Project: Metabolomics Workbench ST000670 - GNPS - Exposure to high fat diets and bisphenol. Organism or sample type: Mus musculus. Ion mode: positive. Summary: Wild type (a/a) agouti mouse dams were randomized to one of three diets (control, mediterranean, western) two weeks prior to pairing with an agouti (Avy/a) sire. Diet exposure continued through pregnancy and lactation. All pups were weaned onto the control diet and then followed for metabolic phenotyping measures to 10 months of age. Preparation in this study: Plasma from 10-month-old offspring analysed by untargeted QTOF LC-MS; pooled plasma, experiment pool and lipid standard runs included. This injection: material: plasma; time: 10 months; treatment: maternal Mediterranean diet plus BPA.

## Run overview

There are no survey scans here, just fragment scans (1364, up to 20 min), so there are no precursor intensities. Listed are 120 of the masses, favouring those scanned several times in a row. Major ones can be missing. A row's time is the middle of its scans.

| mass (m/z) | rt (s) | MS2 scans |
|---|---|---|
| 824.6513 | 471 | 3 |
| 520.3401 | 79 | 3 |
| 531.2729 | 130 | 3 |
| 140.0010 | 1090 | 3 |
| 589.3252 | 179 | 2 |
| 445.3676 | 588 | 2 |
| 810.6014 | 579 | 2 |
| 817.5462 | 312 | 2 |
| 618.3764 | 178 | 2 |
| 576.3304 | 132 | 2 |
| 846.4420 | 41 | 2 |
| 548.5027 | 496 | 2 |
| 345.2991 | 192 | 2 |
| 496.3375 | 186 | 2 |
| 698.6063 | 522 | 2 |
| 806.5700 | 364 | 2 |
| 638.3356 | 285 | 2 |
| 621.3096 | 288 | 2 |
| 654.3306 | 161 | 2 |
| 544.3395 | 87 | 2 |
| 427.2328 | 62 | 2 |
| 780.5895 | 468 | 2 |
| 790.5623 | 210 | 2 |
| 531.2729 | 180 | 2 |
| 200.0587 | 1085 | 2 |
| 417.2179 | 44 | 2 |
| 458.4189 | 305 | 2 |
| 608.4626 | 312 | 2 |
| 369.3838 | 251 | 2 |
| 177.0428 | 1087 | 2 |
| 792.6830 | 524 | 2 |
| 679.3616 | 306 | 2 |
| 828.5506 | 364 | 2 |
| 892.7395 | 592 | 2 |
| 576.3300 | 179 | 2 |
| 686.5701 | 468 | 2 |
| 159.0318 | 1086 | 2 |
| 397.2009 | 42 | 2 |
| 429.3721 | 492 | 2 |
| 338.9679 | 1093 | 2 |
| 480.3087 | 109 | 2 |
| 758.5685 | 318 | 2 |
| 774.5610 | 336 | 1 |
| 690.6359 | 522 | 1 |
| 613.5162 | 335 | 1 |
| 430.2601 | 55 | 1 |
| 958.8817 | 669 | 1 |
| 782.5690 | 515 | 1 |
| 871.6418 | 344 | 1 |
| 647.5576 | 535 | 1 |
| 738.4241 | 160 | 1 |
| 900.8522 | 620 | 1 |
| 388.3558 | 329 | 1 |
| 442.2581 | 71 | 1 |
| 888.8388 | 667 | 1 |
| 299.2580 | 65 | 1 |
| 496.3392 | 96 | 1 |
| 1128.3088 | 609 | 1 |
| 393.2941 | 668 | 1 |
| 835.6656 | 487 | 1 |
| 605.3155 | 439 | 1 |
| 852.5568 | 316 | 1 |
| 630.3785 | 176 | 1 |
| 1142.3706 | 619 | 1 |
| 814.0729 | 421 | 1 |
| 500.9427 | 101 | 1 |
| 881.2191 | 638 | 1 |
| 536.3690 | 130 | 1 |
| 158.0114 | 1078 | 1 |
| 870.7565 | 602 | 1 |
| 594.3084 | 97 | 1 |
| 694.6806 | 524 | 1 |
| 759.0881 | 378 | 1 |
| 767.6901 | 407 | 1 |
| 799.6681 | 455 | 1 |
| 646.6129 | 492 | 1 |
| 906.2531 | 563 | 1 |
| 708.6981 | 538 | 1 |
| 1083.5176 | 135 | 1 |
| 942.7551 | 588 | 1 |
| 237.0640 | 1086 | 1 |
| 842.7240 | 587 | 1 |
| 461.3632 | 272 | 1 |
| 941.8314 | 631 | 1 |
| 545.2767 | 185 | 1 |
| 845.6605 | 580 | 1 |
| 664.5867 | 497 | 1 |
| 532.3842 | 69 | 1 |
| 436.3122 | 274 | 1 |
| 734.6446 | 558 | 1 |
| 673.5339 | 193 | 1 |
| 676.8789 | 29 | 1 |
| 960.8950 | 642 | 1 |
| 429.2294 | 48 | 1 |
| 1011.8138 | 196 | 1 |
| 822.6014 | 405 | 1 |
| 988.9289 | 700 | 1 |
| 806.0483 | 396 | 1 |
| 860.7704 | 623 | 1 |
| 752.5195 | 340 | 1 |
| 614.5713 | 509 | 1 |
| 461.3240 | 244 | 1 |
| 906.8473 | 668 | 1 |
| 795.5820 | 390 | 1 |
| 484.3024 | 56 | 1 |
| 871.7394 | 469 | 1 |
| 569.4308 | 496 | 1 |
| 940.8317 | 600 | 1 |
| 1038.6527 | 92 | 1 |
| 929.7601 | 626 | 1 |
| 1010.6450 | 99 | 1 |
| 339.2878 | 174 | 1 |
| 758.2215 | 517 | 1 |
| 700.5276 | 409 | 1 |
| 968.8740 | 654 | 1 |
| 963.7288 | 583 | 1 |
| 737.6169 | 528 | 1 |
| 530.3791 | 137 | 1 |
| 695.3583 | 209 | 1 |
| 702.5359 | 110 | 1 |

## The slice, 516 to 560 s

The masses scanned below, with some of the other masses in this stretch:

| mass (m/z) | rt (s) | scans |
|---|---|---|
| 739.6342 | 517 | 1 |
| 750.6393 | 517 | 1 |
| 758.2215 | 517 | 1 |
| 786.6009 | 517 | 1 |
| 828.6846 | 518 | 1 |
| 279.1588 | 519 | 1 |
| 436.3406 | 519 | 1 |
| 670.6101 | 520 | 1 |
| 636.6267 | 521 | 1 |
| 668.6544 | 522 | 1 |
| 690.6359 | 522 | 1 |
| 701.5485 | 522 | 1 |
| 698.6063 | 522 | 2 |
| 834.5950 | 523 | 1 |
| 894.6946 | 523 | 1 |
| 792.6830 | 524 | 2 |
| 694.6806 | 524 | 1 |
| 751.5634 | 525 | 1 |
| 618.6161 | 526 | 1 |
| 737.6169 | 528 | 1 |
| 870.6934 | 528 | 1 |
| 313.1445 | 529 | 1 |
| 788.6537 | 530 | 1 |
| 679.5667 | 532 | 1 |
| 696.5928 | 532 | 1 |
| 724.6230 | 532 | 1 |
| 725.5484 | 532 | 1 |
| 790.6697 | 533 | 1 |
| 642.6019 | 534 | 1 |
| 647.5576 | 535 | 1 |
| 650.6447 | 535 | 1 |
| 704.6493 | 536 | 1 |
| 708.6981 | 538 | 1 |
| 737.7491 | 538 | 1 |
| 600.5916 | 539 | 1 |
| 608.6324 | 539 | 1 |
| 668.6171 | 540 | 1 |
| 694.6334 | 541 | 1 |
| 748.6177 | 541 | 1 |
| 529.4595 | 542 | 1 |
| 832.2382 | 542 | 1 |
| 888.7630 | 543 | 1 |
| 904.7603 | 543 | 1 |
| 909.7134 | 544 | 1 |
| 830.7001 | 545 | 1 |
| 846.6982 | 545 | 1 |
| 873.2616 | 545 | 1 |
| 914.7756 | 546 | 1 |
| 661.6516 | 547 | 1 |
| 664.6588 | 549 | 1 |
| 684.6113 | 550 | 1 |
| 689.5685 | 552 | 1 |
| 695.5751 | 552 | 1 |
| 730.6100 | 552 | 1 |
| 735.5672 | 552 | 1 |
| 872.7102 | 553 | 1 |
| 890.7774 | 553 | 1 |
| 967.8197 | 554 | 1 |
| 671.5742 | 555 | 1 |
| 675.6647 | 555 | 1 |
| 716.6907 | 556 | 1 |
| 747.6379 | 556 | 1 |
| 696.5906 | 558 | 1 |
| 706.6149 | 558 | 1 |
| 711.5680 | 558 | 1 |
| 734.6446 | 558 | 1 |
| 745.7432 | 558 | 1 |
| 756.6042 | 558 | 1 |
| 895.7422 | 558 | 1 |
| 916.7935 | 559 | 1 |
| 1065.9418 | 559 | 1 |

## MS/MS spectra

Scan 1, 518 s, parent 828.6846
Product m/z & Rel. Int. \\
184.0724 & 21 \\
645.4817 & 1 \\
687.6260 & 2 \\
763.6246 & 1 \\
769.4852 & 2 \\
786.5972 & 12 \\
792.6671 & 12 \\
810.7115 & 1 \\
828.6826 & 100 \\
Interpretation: [M+H]+ of PC O-40:2, C48H94NO7P (rule-based lipid annotation).

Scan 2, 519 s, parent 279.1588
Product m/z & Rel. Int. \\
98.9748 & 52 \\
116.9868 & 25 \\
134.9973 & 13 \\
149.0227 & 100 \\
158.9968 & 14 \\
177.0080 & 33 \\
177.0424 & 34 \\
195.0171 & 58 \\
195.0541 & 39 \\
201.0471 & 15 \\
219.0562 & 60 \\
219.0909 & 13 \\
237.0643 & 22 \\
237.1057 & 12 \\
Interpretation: Ion C16H23O4+, likely [M+H]+ of C16H22O4; structure open. Much of the strong signal is not assigned to this ion.

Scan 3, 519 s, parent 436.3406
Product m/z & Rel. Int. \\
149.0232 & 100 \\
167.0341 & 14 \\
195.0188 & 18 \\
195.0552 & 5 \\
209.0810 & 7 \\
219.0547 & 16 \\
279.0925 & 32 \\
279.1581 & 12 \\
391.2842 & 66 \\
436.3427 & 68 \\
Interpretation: Peaks explained: 391.2842 C24H39O4+, 279.1581 C16H23O4+, 167.0341 C8H7O4+, 149.0232 C8H5O3+. Tentative composition C26H46NO4+.
Chance of each structure for C26H42O4 [M+NH4]+: Diisononyl phthalate, CC(C)CCCCCCOC(=O)c1ccccc1C(=O)OCCCCCCC(C)C (0.19); not listed (0.81)

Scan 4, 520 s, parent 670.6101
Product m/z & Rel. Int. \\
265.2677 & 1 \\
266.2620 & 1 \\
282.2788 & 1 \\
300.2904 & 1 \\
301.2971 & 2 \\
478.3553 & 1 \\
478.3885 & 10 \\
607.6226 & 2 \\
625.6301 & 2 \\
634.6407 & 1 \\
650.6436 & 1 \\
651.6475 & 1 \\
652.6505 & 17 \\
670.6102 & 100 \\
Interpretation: Composition C42H81NNaO3+; not identified further. Another ion of the same compound would help confirm this.

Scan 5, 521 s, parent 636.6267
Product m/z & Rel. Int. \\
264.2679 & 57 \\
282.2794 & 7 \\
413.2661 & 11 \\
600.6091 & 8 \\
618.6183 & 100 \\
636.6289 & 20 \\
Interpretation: [M+H]+ of Cer 18:1;O2/23:0, C41H81NO3 (rule-based lipid annotation).

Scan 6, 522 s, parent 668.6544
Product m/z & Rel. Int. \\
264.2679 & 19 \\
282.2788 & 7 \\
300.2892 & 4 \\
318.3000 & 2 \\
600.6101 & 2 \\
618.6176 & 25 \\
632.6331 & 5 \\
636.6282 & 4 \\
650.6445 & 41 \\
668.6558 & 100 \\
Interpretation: Peaks explained: 650.6445 C42H84NO3+, 618.6176 C41H80NO2+, 282.2788 C18H36NO+, 264.2679 C18H34N+. Tentative composition C42H86NO4+.

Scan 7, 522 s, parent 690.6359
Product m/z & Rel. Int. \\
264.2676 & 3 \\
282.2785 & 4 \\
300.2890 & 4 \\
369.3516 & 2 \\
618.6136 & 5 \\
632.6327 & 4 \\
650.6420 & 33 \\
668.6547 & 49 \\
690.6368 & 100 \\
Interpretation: Likely inorganic or metal-containing ion.

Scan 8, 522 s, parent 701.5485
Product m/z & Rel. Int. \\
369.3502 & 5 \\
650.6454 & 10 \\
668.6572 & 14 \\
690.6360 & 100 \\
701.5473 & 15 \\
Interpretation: Composition C45H74NaO4+; not identified further. Another ion of the same compound would help confirm this. Much of the strong signal is not assigned to this ion.

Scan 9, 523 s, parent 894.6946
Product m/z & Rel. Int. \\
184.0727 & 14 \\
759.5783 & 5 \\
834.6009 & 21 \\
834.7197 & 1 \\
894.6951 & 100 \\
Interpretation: PC 44:4, C52H96NO8P, [M+H]+; phosphatidylcholine by its class-specific fragments. Sum composition; the individual chains are not resolved.

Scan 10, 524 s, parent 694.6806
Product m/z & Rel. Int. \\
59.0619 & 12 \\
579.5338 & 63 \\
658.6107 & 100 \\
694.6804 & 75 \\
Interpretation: Likely inorganic or metal-containing ion.

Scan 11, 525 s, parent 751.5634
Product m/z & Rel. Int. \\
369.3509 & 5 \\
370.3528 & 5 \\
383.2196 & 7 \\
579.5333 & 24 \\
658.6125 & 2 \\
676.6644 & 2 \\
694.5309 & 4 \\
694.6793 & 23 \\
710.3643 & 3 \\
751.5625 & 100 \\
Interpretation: Composition C49H76NaO4+; not identified further. Another ion of the same compound would help confirm this.

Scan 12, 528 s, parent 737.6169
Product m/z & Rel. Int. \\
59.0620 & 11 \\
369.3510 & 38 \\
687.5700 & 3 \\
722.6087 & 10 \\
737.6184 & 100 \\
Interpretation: Tentative composition C47H81N2O4+. Another ion of the same compound would help confirm this.

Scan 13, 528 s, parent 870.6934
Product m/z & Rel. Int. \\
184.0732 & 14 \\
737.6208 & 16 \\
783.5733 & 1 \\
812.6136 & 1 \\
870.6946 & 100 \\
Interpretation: Ion C50H97NO8P+, likely [M+H]+ of C50H96NO8P; structure open. Class: Glycerophospholipids.

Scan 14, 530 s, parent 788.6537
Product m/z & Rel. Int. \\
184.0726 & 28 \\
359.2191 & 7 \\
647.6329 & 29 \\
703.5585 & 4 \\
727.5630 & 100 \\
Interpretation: Tentative composition C45H91NO7P+.

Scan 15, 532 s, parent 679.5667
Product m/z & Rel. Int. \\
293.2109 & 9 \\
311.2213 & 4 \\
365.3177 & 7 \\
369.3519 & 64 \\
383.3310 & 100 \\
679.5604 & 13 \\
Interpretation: Assigned ions: 383.3310 C27H43O+, 369.3519 C27H45+, 365.3177 C27H41+, 293.2109 C18H29O3+. Tentative composition C45H75O4+.

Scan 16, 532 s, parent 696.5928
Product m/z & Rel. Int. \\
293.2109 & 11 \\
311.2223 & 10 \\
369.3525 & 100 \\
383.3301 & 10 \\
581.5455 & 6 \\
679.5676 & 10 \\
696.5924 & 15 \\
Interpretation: Peaks explained: 369.3525 C27H45+, 293.2109 C18H29O3+. Ion C45H78NO4+, likely [M+NH4]+ of C45H74O4; structure open. Class: Steroids and steroid derivatives.

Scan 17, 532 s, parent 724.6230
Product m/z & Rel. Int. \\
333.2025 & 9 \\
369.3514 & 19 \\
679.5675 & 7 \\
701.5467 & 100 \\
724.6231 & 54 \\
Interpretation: Ion C47H82NO4+, likely [M+NH4]+ of C47H78O4; structure open. Much of the strong signal is not assigned to this ion.

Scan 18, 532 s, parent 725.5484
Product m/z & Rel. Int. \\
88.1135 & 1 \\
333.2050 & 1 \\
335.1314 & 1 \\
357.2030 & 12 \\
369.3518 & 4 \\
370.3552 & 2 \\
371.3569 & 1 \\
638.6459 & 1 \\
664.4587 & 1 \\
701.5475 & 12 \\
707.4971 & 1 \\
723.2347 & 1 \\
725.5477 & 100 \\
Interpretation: Tentative composition C47H74NaO4+. A better scan would help confirm this.

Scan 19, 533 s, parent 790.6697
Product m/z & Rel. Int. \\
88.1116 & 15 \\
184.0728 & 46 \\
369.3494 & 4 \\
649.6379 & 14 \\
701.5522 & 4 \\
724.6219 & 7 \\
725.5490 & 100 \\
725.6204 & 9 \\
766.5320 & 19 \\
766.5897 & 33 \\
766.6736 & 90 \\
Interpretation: Tentative composition C45H93NO7P+.

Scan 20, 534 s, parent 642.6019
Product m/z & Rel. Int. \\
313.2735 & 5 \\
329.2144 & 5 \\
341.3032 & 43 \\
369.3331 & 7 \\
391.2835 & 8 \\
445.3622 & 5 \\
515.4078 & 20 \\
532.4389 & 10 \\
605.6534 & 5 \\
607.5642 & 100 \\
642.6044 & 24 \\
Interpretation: Lipid: DG 18:0_18:0 (C39H76O5, [M+NH4]+).

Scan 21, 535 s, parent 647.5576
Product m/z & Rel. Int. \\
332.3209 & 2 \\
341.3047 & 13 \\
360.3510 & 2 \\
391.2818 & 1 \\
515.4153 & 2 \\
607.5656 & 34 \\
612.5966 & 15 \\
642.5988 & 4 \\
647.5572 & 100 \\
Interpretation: Comes out with scan 20, and together they fit one molecule, C39H76O5, as [M+NH4]+ there and [M+Na]+ here. So this ion is probably C39H76NaO5+.

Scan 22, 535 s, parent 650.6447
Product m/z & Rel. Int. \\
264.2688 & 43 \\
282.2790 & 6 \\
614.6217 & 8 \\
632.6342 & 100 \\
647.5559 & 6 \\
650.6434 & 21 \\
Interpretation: ceramide; Cer 18:1;O2/24:0; C42H83NO3; [M+H]+.

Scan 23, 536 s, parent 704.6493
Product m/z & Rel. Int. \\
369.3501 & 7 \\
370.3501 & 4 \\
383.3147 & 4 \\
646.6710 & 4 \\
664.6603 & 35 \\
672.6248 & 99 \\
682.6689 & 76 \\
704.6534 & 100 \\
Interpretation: A weak lead: Cer 43:0;O3, C43H87NO4, [M+Na]+. Another ion of the same compound would help confirm this.

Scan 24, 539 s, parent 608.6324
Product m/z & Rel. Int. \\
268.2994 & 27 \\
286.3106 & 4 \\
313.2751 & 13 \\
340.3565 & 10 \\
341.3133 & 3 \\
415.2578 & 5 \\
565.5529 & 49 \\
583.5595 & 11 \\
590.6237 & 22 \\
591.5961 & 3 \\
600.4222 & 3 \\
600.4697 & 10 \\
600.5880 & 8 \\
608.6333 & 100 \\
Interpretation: Ion C40H82NO2+, likely [M+H]+ of C40H81NO2; structure open.

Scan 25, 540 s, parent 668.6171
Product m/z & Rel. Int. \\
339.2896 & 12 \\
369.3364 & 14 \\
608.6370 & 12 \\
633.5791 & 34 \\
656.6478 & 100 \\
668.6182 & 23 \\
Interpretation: Composition C41H82NO5+; not identified further. Much of the strong signal is not assigned to this ion.

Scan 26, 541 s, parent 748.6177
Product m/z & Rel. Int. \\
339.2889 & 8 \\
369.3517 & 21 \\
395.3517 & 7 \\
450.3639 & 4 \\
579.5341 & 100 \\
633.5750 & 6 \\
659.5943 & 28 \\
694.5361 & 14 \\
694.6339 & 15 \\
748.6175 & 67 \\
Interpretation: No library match. Ranked ion formulas (unconfirmed): C44H82N3O6+, score 0.20.

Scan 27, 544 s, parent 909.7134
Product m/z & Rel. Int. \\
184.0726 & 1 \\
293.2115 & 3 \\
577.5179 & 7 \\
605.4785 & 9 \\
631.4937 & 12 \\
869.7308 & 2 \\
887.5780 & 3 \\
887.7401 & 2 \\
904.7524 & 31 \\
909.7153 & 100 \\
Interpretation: Composition C55H98NaO8+; not identified further. Another ion of the same compound would help confirm this.

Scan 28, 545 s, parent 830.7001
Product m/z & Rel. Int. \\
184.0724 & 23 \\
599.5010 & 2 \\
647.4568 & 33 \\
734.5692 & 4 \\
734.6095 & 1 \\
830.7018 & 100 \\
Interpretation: Assigned product ions: 734.6095 C41H85NO7P+, 184.0724 C5H15NO4P+. Lipid: PC O-40:1 (C48H96NO7P, [M+H]+).

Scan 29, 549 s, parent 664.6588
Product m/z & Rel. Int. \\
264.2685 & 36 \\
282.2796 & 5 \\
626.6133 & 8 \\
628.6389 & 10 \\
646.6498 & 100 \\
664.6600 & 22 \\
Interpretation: Level 3: Cer 18:1;O2/25:0 | C43H85NO3 | [M+H]+.

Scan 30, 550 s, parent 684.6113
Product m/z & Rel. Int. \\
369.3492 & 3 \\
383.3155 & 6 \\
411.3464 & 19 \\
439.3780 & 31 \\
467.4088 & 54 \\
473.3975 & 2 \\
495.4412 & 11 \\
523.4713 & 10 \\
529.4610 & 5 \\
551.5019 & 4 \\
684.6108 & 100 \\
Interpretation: Fragments: 467.4088 C29H55O4+, 439.3780 C27H51O4+, 411.3464 C25H47O4+. Level 3: TG 38:0 | C41H78O6 | [M+NH4]+.

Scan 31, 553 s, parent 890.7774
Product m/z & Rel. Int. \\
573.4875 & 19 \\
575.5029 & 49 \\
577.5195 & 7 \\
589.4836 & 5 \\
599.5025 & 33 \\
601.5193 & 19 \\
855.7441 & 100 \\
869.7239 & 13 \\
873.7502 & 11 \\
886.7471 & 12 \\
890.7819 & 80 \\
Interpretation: Ion C55H104NO7+, likely [M+NH4]+ of C55H100O7; structure open.

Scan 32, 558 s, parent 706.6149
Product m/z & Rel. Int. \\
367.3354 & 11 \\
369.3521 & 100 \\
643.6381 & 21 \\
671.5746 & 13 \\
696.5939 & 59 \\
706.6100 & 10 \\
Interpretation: Fragments: 671.5746 C47H75O2+, 369.3521 C27H45+, 367.3354 C27H43+. Lipid CE 20:4;O (C47H76O3, [M+NH4]+); chains and positions are not fixed.

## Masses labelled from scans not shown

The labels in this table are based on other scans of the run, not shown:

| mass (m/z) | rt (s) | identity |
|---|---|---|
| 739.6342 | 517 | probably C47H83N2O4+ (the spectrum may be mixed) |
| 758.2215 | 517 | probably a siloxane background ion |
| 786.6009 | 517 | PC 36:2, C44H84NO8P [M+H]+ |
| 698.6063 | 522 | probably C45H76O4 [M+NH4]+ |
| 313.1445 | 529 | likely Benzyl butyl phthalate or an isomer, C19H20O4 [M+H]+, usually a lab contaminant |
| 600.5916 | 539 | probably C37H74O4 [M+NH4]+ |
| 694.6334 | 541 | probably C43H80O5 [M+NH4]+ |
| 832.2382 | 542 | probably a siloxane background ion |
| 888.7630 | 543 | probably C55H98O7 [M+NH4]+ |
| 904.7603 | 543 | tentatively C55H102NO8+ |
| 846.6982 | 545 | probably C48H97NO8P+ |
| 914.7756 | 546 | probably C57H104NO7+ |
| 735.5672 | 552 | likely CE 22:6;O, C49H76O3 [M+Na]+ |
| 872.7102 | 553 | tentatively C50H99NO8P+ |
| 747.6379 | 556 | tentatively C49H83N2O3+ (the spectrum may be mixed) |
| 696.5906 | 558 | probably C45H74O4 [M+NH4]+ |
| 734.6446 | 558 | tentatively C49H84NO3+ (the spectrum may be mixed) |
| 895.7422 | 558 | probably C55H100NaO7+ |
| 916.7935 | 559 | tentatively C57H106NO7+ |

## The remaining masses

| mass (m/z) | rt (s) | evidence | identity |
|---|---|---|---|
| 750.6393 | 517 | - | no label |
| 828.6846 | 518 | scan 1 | PC O-40:2, C48H94NO7P [M+H]+ |
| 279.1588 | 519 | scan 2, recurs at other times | probably C16H22O4 [M+H]+ (the spectrum may be mixed) (perhaps background, or a peak's tail) |
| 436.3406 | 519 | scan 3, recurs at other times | tentatively C26H46NO4+ (perhaps background, or a peak's tail) |
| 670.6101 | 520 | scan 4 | probably C42H81NNaO3+ |
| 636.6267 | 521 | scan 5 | Cer 18:1;O2/23:0, C41H81NO3 [M+H]+ |
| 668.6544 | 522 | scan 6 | tentatively C42H86NO4+ |
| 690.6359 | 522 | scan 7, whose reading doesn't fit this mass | no label |
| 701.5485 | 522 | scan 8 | probably C45H74NaO4+ (the spectrum may be mixed) |
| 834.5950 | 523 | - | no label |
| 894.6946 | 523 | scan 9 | PC 44:4, C52H96NO8P [M+H]+ |
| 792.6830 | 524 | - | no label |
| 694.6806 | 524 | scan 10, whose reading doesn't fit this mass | no label |
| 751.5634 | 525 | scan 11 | probably C49H76NaO4+ |
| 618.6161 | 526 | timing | probably [M+H-H2O]+ of the molecule that gives 636.6267 (Cer 18:1;O2/23:0) |
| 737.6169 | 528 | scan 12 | tentatively C47H81N2O4+ |
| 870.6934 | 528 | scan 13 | probably C50H96NO8P [M+H]+ |
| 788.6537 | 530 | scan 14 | tentatively C45H91NO7P+ |
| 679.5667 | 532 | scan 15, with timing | probably [M+H]+ of the molecule that gives 696.5928 (C45H74O4) |
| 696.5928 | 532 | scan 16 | probably C45H74O4 [M+NH4]+ |
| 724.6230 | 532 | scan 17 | probably C47H78O4 [M+NH4]+ (the spectrum may be mixed) |
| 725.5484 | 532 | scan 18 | tentatively C47H74NaO4+ |
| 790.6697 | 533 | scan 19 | tentatively C45H93NO7P+ |
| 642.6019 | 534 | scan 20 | DG 18:0_18:0, C39H76O5 [M+NH4]+ |
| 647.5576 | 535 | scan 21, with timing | probably [M+Na]+ of the molecule that gives 642.6019 (DG 18:0_18:0) |
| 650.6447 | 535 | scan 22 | Cer 18:1;O2/24:0, C42H83NO3 [M+H]+ |
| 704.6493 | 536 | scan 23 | tentatively Cer 43:0;O3, C43H87NO4 [M+Na]+ |
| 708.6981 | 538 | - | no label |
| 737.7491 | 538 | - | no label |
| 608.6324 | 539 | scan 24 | probably C40H81NO2 [M+H]+ |
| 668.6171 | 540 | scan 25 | probably C41H82NO5+ (the spectrum may be mixed) |
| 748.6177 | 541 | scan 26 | no label |
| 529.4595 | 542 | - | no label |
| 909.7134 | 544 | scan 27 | probably C55H98NaO8+ |
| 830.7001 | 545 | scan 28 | PC O-40:1, C48H96NO7P [M+H]+ |
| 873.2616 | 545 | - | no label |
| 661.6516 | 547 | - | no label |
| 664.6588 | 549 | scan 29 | Cer 18:1;O2/25:0, C43H85NO3 [M+H]+ |
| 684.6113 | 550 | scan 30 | TG 38:0, C41H78O6 [M+NH4]+ |
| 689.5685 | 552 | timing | probably [M+Na]+ of the molecule that gives 684.6113 (TG 38:0) |
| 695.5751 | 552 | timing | probably [M+H-H2O]+ of the molecule that gives 735.5672 (likely CE 22:6;O) |
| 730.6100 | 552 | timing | probably [M+NH4]+ of the molecule that gives 735.5672 (likely CE 22:6;O) |
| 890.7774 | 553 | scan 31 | probably C55H100O7 [M+NH4]+ |
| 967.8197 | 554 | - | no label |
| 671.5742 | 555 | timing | probably [M+H-H2O]+ of the molecule that gives 706.6149 (CE 20:4;O) |
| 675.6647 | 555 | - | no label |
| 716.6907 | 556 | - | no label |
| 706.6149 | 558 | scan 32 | CE 20:4;O, C47H76O3 [M+NH4]+ |
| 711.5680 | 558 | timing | probably [M+Na]+ of the molecule that gives 706.6149 (CE 20:4;O) |
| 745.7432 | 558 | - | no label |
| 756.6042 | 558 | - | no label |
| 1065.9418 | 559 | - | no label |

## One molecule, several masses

- At 521 s, 2 masses probably come from one molecule, Cer 18:1;O2/23:0 (C41H81NO3): 636.6267 [M+H]+ and 618.6161 [M+H-H2O]+.
- At 532 s, 2 masses probably come from one molecule, C45H74O4: 696.5928 [M+NH4]+ and 679.5667 [M+H]+.
- At 534 s, 2 masses probably come from one molecule, DG 18:0_18:0 (C39H76O5): 642.6019 [M+NH4]+ and 647.5576 [M+Na]+.
- At 550 s, 2 masses probably come from one molecule, TG 38:0 (C41H78O6): 684.6113 [M+NH4]+ and 689.5685 [M+Na]+.
- At 552 s, 3 masses probably come from one molecule, likely CE 22:6;O (C49H76O3): 735.5672 [M+Na]+, 730.6100 [M+NH4]+ and 695.5751 [M+H-H2O]+.
- At 558 s, 3 masses probably come from one molecule, CE 20:4;O (C47H76O3): 706.6149 [M+NH4]+, 711.5680 [M+Na]+ and 671.5742 [M+H-H2O]+.